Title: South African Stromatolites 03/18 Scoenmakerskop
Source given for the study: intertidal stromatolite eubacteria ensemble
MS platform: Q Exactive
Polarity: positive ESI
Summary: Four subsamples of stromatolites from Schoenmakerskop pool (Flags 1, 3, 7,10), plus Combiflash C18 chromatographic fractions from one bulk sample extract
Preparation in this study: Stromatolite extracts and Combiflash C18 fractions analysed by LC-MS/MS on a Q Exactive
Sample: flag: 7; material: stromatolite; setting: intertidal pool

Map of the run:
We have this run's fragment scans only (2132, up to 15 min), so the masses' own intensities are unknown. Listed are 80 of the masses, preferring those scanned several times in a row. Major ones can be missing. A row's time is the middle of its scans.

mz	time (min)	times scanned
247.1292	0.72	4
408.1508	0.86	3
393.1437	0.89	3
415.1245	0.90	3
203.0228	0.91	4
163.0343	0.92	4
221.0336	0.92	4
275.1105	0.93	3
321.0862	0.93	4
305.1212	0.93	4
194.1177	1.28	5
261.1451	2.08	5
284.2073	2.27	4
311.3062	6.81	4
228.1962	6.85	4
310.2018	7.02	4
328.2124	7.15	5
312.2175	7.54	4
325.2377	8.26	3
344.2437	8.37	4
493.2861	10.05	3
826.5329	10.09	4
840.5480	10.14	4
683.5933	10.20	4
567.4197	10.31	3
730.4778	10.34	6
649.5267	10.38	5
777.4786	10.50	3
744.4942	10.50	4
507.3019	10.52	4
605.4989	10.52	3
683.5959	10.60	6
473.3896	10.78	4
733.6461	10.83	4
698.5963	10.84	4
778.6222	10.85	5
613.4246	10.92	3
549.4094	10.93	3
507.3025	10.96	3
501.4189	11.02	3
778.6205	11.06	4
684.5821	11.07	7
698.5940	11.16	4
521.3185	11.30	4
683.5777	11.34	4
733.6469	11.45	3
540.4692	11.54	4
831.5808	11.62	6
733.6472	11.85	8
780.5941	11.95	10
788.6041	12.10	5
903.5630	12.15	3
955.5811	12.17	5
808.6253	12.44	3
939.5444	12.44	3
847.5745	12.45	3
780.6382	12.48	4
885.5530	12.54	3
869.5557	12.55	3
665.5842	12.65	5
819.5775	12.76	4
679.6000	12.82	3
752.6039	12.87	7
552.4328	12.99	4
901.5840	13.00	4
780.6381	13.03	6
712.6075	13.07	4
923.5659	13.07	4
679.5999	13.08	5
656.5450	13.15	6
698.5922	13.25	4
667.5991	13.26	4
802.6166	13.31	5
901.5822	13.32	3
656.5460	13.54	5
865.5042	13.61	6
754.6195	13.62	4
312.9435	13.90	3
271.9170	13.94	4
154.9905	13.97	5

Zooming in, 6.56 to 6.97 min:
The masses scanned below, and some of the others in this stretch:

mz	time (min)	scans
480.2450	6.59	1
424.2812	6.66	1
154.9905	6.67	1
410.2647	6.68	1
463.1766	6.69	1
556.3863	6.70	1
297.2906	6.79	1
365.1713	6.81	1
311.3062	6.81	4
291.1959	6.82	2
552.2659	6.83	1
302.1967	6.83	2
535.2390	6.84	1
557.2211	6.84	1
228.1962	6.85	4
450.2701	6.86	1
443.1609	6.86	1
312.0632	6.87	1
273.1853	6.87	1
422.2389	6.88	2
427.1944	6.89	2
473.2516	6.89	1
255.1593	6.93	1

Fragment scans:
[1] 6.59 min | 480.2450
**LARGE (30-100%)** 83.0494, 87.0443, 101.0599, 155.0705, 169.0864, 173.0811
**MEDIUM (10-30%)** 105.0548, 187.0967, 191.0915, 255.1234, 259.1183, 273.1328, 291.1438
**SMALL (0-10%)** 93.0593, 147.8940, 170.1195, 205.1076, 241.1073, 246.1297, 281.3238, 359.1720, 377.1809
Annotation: Likely formula C21H34O11 ([M+NH4]+, ion C21H38NO11+).
Fragment ions:
- 377.1809 C17H29O9+
- 359.1720 C17H27O8+
- 291.1438 C13H23O7+
- 273.1328 C13H21O6+
- 259.1183 C12H19O6+
- 255.1234 C13H19O5+
- 241.1073 C12H17O5+
- 205.1076 C9H17O5+
- 191.0915 C8H15O5+
- 187.0967 C9H15O4+
- 173.0811 C8H13O4+
- 169.0864 C9H13O3+
- 155.0705 C8H11O3+
- 105.0548 C4H9O3+
- 101.0599 C5H9O2+
- 87.0443 C4H7O2+
- 83.0494 C5H7O+

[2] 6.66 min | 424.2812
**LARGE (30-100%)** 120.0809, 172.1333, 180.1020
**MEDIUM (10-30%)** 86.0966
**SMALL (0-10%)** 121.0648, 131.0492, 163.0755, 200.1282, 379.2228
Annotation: Likely formula C22H34N2O5 ([M+NH4]+, ion C22H38N3O5+).
Fragment ions:
- 200.1282 C10H18NO3+
- 180.1020 C10H14NO2+
- 172.1333 C9H18NO2+
- 120.0809 C8H10N+
- 86.0966 C5H12N+

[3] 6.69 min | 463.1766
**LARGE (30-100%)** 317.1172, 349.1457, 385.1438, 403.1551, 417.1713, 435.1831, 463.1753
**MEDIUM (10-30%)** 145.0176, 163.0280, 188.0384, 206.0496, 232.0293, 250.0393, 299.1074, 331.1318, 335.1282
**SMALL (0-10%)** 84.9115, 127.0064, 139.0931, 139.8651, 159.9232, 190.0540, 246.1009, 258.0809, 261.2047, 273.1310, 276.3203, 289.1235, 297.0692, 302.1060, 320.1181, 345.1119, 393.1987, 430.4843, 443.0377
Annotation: Mass differences fit CO to 435.1831, CH2O2 to 417.1713, C2H4O2 to 403.1551, C6H10O4 to 317.1172.

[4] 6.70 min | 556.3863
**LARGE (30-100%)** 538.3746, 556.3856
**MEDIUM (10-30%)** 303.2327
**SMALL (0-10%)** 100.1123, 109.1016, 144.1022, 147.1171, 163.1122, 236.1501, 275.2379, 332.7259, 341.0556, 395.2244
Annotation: Best ion formula, uncertain: C30H54NO8+.
Fragment ions:
- 556.3856 precursor
- 538.3746 C30H52NO7+ (loss of H2O)
- 303.2327 C20H31O2+
- 275.2379 C19H31O+
- 236.1501 C10H22NO5+
- 144.1022 C7H14NO2+
- 100.1123 C6H14N+

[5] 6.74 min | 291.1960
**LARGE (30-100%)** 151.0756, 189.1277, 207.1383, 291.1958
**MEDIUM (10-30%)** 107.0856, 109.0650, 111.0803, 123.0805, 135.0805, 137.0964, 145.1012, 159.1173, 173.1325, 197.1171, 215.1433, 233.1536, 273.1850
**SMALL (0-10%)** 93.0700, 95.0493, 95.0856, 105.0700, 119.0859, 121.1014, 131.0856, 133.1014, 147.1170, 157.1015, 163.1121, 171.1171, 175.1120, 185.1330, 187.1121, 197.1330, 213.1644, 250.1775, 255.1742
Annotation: Ion formula C18H27O3+; adduct and structure open.
Fragment ions:
- 291.1958 precursor
- 273.1850 C18H25O2+ (loss of H2O)
- 255.1742 C18H23O+ (loss of 2 H2O)
- 233.1536 C15H21O2+ (loss of C3H6O)
- 215.1433 C15H19O+ (loss of C3H8O2)
- 213.1644 C16H21+ (loss of C2H6O3)
- 207.1383 C13H19O2+ (loss of C5H8O)
- 197.1330 C15H17+
- 197.1171 C11H17O3+ (loss of C7H10)
- 189.1277 C13H17O+
- 187.1121 C13H15O+
- 185.1330 C14H17+
- 175.1120 C12H15O+
- 173.1325 C13H17+
- 171.1171 C13H15+
- 163.1121 C11H15O+
- 159.1173 C12H15+
- 157.1015 C12H13+
- 151.0756 C9H11O2+
- 147.1170 C11H15+
- 145.1012 C11H13+
- 137.0964 C9H13O+
- 135.0805 C9H11O+
- 133.1014 C10H13+
- 131.0856 C10H11+
- 123.0805 C8H11O+
- 121.1014 C9H13+
- 119.0859 C9H11+
- 111.0803 C7H11O+
- 109.0650 C7H9O+
- 107.0856 C8H11+
- 105.0700 C8H9+
- 95.0856 C7H11+
- 95.0493 C6H7O+
- 93.0700 C7H9+

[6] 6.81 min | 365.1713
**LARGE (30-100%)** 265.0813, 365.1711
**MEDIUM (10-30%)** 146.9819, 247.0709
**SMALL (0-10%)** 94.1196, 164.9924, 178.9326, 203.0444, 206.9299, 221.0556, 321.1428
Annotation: Tentatively bis(2-butoxyethyl) 2-hydroxyethyl phosphate, CCCCOCCOP(=O)(OCCO)OCCOCCCC or a related isomer (C14H31O7P, [M+Na]+).
Fragment ions:
- 365.1711 precursor
- 321.1428 C12H27NaO6P+ (loss of C2H4O)
- 265.0813 C8H19NaO6P+
- 247.0709 C8H17NaO5P+
- 221.0556 C6H15NaO5P+
- 203.0444 C6H13NaO4P+
- 164.9924 C2H7NaO5P+
- 146.9819 C2H5NaO4P+
Ranked candidates for C14H31O7P [M+Na]+:
- bis(2-butoxyethyl) 2-hydroxyethyl phosphate, CCCCOCCOP(=O)(OCCO)OCCOCCCC (43%)
- not listed (57%)

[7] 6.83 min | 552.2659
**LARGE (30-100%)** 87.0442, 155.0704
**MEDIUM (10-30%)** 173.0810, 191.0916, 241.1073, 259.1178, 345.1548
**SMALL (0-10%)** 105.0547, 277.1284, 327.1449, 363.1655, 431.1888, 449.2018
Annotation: Tentatively CC(O)CC(=O)OC(C)CC(=O)OC(C)CC(=O)OC(C)CC(=O)OC(C)CC(=O)OC(C)CC(=O)O or a related isomer (C24H38O13, [M+NH4]+). Likely class: Carboxylic acids and derivatives.
Fragment ions:
- 363.1655 C16H27O9+
- 345.1548 C16H25O8+
- 277.1284 C12H21O7+
- 259.1178 C12H19O6+
- 241.1073 C12H17O5+
- 191.0916 C8H15O5+
- 173.0810 C8H13O4+
- 155.0704 C8H11O3+
- 105.0547 C4H9O3+
- 87.0442 C4H7O2+
Ranked candidates for C24H38O13 [M+NH4]+:
- CC(O)CC(=O)OC(C)CC(=O)OC(C)CC(=O)OC(C)CC(=O)OC(C)CC(=O)OC(C)CC(=O)O (45%)
- not listed (55%)

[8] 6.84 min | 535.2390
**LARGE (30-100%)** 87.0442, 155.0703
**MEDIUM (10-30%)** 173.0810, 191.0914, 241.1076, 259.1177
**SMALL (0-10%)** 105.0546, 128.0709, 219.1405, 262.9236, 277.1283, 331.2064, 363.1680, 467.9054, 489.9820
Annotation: Appears at about the same time as scan 7, and the two masses fit one molecule, C24H38O13, as [M+NH4]+ there and [M+H]+ here. That would make the ion C24H39O13+.
Fragment ions:
- 277.1283 C12H21O7+
- 259.1177 C12H19O6+
- 241.1076 C12H17O5+
- 191.0914 C8H15O5+
- 173.0810 C8H13O4+
- 155.0703 C8H11O3+
- 105.0546 C4H9O3+
- 87.0442 C4H7O2+
Ranked candidates for C24H38O13 [M+H]+:
- CC(O)CC(=O)OC(C)CC(=O)OC(C)CC(=O)OC(C)CC(=O)OC(C)CC(=O)OC(C)CC(=O)O (62%)
- not listed (38%)

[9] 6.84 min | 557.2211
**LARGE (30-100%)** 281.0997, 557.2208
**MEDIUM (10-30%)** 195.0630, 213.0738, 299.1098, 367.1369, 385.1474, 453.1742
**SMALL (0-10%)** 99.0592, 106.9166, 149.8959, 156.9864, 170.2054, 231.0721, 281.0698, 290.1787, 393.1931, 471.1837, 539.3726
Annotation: Comes out with scan 7, and the two masses fit one molecule, C24H38O13, as [M+NH4]+ there and [M+Na]+ here. Tentatively CC(O)CC(=O)OC(C)CC(=O)OC(C)CC(=O)OC(C)CC(=O)OC(C)CC(=O)OC(C)CC(=O)O or a related isomer (C24H38O13, [M+Na]+). Likely class: Carboxylic acids and derivatives.
Fragment ions:
- 557.2208 precursor
- 471.1837 C20H32NaO11+ (loss of C4H6O2)
- 385.1474 C16H26NaO9+
- 367.1369 C16H24NaO8+
- 299.1098 C12H20NaO7+
- 281.0997 C12H18NaO6+
- 213.0738 C8H14NaO5+
- 195.0630 C8H12NaO4+
Ranked candidates for C24H38O13 [M+Na]+:
- CC(O)CC(=O)OC(C)CC(=O)OC(C)CC(=O)OC(C)CC(=O)OC(C)CC(=O)OC(C)CC(=O)O (47%)
- not listed (53%)

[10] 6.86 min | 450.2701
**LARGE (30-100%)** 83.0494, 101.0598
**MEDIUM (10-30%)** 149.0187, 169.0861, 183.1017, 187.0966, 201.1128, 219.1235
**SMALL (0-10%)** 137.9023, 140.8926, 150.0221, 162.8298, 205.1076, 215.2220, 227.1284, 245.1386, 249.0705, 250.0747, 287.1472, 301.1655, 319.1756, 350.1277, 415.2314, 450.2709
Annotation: Likely formula C21H36O9 ([M+NH4]+, ion C21H40NO9+).
Fragment ions:
- 450.2709 precursor
- 415.2314 C21H35O8+ (loss of H2O + NH3)
- 319.1756 C15H27O7+
- 301.1655 C15H25O6+
- 227.1284 C12H19O4+
- 219.1235 C10H19O5+
- 205.1076 C9H17O5+
- 201.1128 C10H17O4+
- 187.0966 C9H15O4+
- 183.1017 C10H15O3+
- 169.0861 C9H13O3+
- 101.0598 C5H9O2+
- 83.0494 C5H7O+

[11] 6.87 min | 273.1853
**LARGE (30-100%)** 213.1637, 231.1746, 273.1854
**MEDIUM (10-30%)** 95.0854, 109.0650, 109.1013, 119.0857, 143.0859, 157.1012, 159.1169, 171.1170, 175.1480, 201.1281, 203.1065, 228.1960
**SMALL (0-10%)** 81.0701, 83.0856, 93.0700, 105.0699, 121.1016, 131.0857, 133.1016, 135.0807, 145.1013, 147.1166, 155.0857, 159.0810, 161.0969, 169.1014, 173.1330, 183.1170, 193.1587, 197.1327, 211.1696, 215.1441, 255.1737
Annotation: Ion formula C18H25O2+; adduct and structure open.
Fragment ions:
- 273.1854 precursor
- 255.1737 C18H23O+ (loss of H2O)
- 231.1746 C16H23O+ (loss of C2H2O)
- 215.1441 C15H19O+ (loss of C3H6O)
- 213.1637 C16H21+ (loss of C2H4O2)
- 203.1065 C13H15O2+ (loss of C5H10)
- 201.1281 C14H17O+ (loss of C4H8O)
- 197.1327 C15H17+ (loss of C3H8O2)
- 193.1587 C13H21O+ (loss of C5H4O)
- 183.1170 C14H15+ (loss of C4H10O2)
- 175.1480 C13H19+ (loss of C5H6O2)
- 173.1330 C13H17+
- 171.1170 C13H15+
- 169.1014 C13H13+
- 161.0969 C11H13O+
- 159.1169 C12H15+
- 159.0810 C11H11O+
- 157.1012 C12H13+
- 155.0857 C12H11+
- 147.1166 C11H15+
- 145.1013 C11H13+
- 143.0859 C11H11+
- 135.0807 C9H11O+
- 133.1016 C10H13+
- 131.0857 C10H11+
- 121.1016 C9H13+
- 119.0857 C9H11+
- 109.1013 C8H13+
- 109.0650 C7H9O+
- 105.0699 C8H9+
- 95.0854 C7H11+
- 93.0700 C7H9+
- 83.0856 C6H11+
- 81.0701 C6H9+

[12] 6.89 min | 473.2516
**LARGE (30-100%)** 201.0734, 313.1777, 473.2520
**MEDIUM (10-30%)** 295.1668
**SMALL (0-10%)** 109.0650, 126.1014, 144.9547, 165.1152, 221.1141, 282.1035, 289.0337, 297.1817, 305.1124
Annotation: Likely formula C25H38O7 ([M+Na]+, ion C25H38NaO7+).
Fragment ions:
- 473.2520 precursor
- 313.1777 C18H26NaO3+
- 297.1817 C18H26NaO2+
- 295.1668 C18H24NaO2+
- 221.1141 C11H18NaO3+
- 201.0734 C7H14NaO5+
- 109.0650 C7H9O+

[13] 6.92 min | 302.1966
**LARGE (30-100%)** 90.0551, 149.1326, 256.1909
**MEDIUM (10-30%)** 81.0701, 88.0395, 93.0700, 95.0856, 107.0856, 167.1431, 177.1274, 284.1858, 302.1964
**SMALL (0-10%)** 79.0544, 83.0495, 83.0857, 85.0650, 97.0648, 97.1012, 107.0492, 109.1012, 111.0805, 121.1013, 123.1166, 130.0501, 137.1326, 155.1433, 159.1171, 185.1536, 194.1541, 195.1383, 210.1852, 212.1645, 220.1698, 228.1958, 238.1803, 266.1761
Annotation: Likely formula C15H27NO5 ([M+H]+, ion C15H28NO5+).
Fragment ions:
- 302.1964 precursor
- 284.1858 C15H26NO4+ (loss of H2O)
- 266.1761 C15H24NO3+ (loss of 2 H2O)
- 256.1909 C14H26NO3+ (loss of CH2O2)
- 238.1803 C14H24NO2+ (loss of CH2O2 + H2O)
- 220.1698 C14H22NO+
- 194.1541 C12H20NO+
- 185.1536 C11H21O2+
- 177.1274 C12H17O+
- 167.1431 C11H19O+
- 155.1433 C10H19O+
- 149.1326 C11H17+
- 137.1326 C10H17+
- 121.1013 C9H13+
- 109.1012 C8H13+
- 107.0856 C8H11+
- 107.0492 C7H7O+
- 97.0648 C6H9O+
- 95.0856 C7H11+
- 93.0700 C7H9+
- 90.0551 C3H8NO2+
- 88.0395 C3H6NO2+
- 83.0857 C6H11+
- 81.0701 C6H9+
- 79.0544 C6H7+

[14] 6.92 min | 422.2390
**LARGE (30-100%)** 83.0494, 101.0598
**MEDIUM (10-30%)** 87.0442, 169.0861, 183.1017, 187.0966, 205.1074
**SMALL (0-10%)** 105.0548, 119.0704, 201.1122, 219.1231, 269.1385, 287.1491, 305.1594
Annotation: Likely formula C19H32O9 ([M+NH4]+, ion C19H36NO9+).
Fragment ions:
- 287.1491 C14H23O6+
- 205.1074 C9H17O5+
- 201.1122 C10H17O4+
- 187.0966 C9H15O4+
- 183.1017 C10H15O3+
- 169.0861 C9H13O3+
- 119.0704 C5H11O3+
- 105.0548 C4H9O3+
- 101.0598 C5H9O2+
- 87.0442 C4H7O2+
- 83.0494 C5H7O+

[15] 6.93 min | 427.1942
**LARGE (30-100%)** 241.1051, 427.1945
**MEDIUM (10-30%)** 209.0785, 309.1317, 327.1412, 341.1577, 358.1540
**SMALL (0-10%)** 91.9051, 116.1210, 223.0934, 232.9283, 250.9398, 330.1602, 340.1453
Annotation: Elutes with scan 14, and the two masses fit one molecule, C19H32O9, as [M+NH4]+ there and [M+Na]+ here. So this ion is probably C19H32NaO9+.
Fragment ions:
- 427.1945 precursor
- 341.1577 C15H26NaO7+ (loss of C4H6O2)
- 327.1412 C14H24NaO7+
- 309.1317 C14H22NaO6+
- 241.1051 C10H18NaO5+
- 223.0934 C10H16NaO4+
- 209.0785 C9H14NaO4+

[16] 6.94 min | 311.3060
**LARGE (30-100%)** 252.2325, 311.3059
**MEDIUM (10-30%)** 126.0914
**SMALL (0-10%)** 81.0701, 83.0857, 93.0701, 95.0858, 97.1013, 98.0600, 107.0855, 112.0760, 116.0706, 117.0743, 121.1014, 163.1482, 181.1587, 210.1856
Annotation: Ion formula C19H39N2O+; adduct and structure open.
Fragment ions:
- 311.3059 precursor
- 252.2325 C16H30NO+ (loss of C3H9N)
- 126.0914 C7H12NO+

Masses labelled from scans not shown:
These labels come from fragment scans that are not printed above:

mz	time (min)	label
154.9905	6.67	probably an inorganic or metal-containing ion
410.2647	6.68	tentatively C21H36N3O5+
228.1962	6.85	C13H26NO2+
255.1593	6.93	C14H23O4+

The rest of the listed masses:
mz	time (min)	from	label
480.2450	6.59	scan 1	probably C21H34O11 [M+NH4]+
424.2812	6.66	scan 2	probably C22H34N2O5 [M+NH4]+
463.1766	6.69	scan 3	not assigned
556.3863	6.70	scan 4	tentatively C30H54NO8+
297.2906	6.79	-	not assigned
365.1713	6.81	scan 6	tentatively bis(2-butoxyethyl) 2-hydroxyethyl phosphate or an isomer, C14H31O7P [M+Na]+, usually a lab contaminant
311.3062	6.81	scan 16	C19H39N2O+
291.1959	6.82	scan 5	C18H27O3+
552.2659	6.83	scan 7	tentatively CC(O)CC(=O)OC(C)CC(=O)OC(C)CC(=O)OC(C)CC(=O)OC(C)CC(=O)OC(C)CC(=O)O or an isomer, C24H38O13 [M+NH4]+, usually a lab contaminant
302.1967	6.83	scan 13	probably C15H27NO5 [M+H]+
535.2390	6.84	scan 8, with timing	probably [M+H]+ of the molecule that gives 552.2659 (C24H38O13), usually a lab contaminant
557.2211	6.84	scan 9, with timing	probably [M+Na]+ of the molecule that gives 552.2659 (C24H38O13), usually a lab contaminant
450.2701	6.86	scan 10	probably C21H36O9 [M+NH4]+
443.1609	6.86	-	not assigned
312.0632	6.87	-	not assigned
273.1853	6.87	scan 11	C18H25O2+
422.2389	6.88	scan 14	probably C19H32O9 [M+NH4]+
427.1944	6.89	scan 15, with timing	probably [M+Na]+ of the molecule that gives 422.2389 (C19H32O9)
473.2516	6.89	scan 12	probably C25H38O7 [M+Na]+

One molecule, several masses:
- At 6.83 min, 3 masses probably come from one molecule, tentatively CC(O)CC(=O)OC(C)CC(=O)OC(C)CC(=O)OC(C)CC(=O)OC(C)CC(=O)OC(C)CC(=O)O or an isomer (C24H38O13), usually a lab contaminant: 552.2659 [M+NH4]+, 535.2390 [M+H]+ and 557.2211 [M+Na]+.
- At 6.88 min, 2 masses probably come from one molecule, C19H32O9: 422.2389 [M+NH4]+ and 427.1944 [M+Na]+.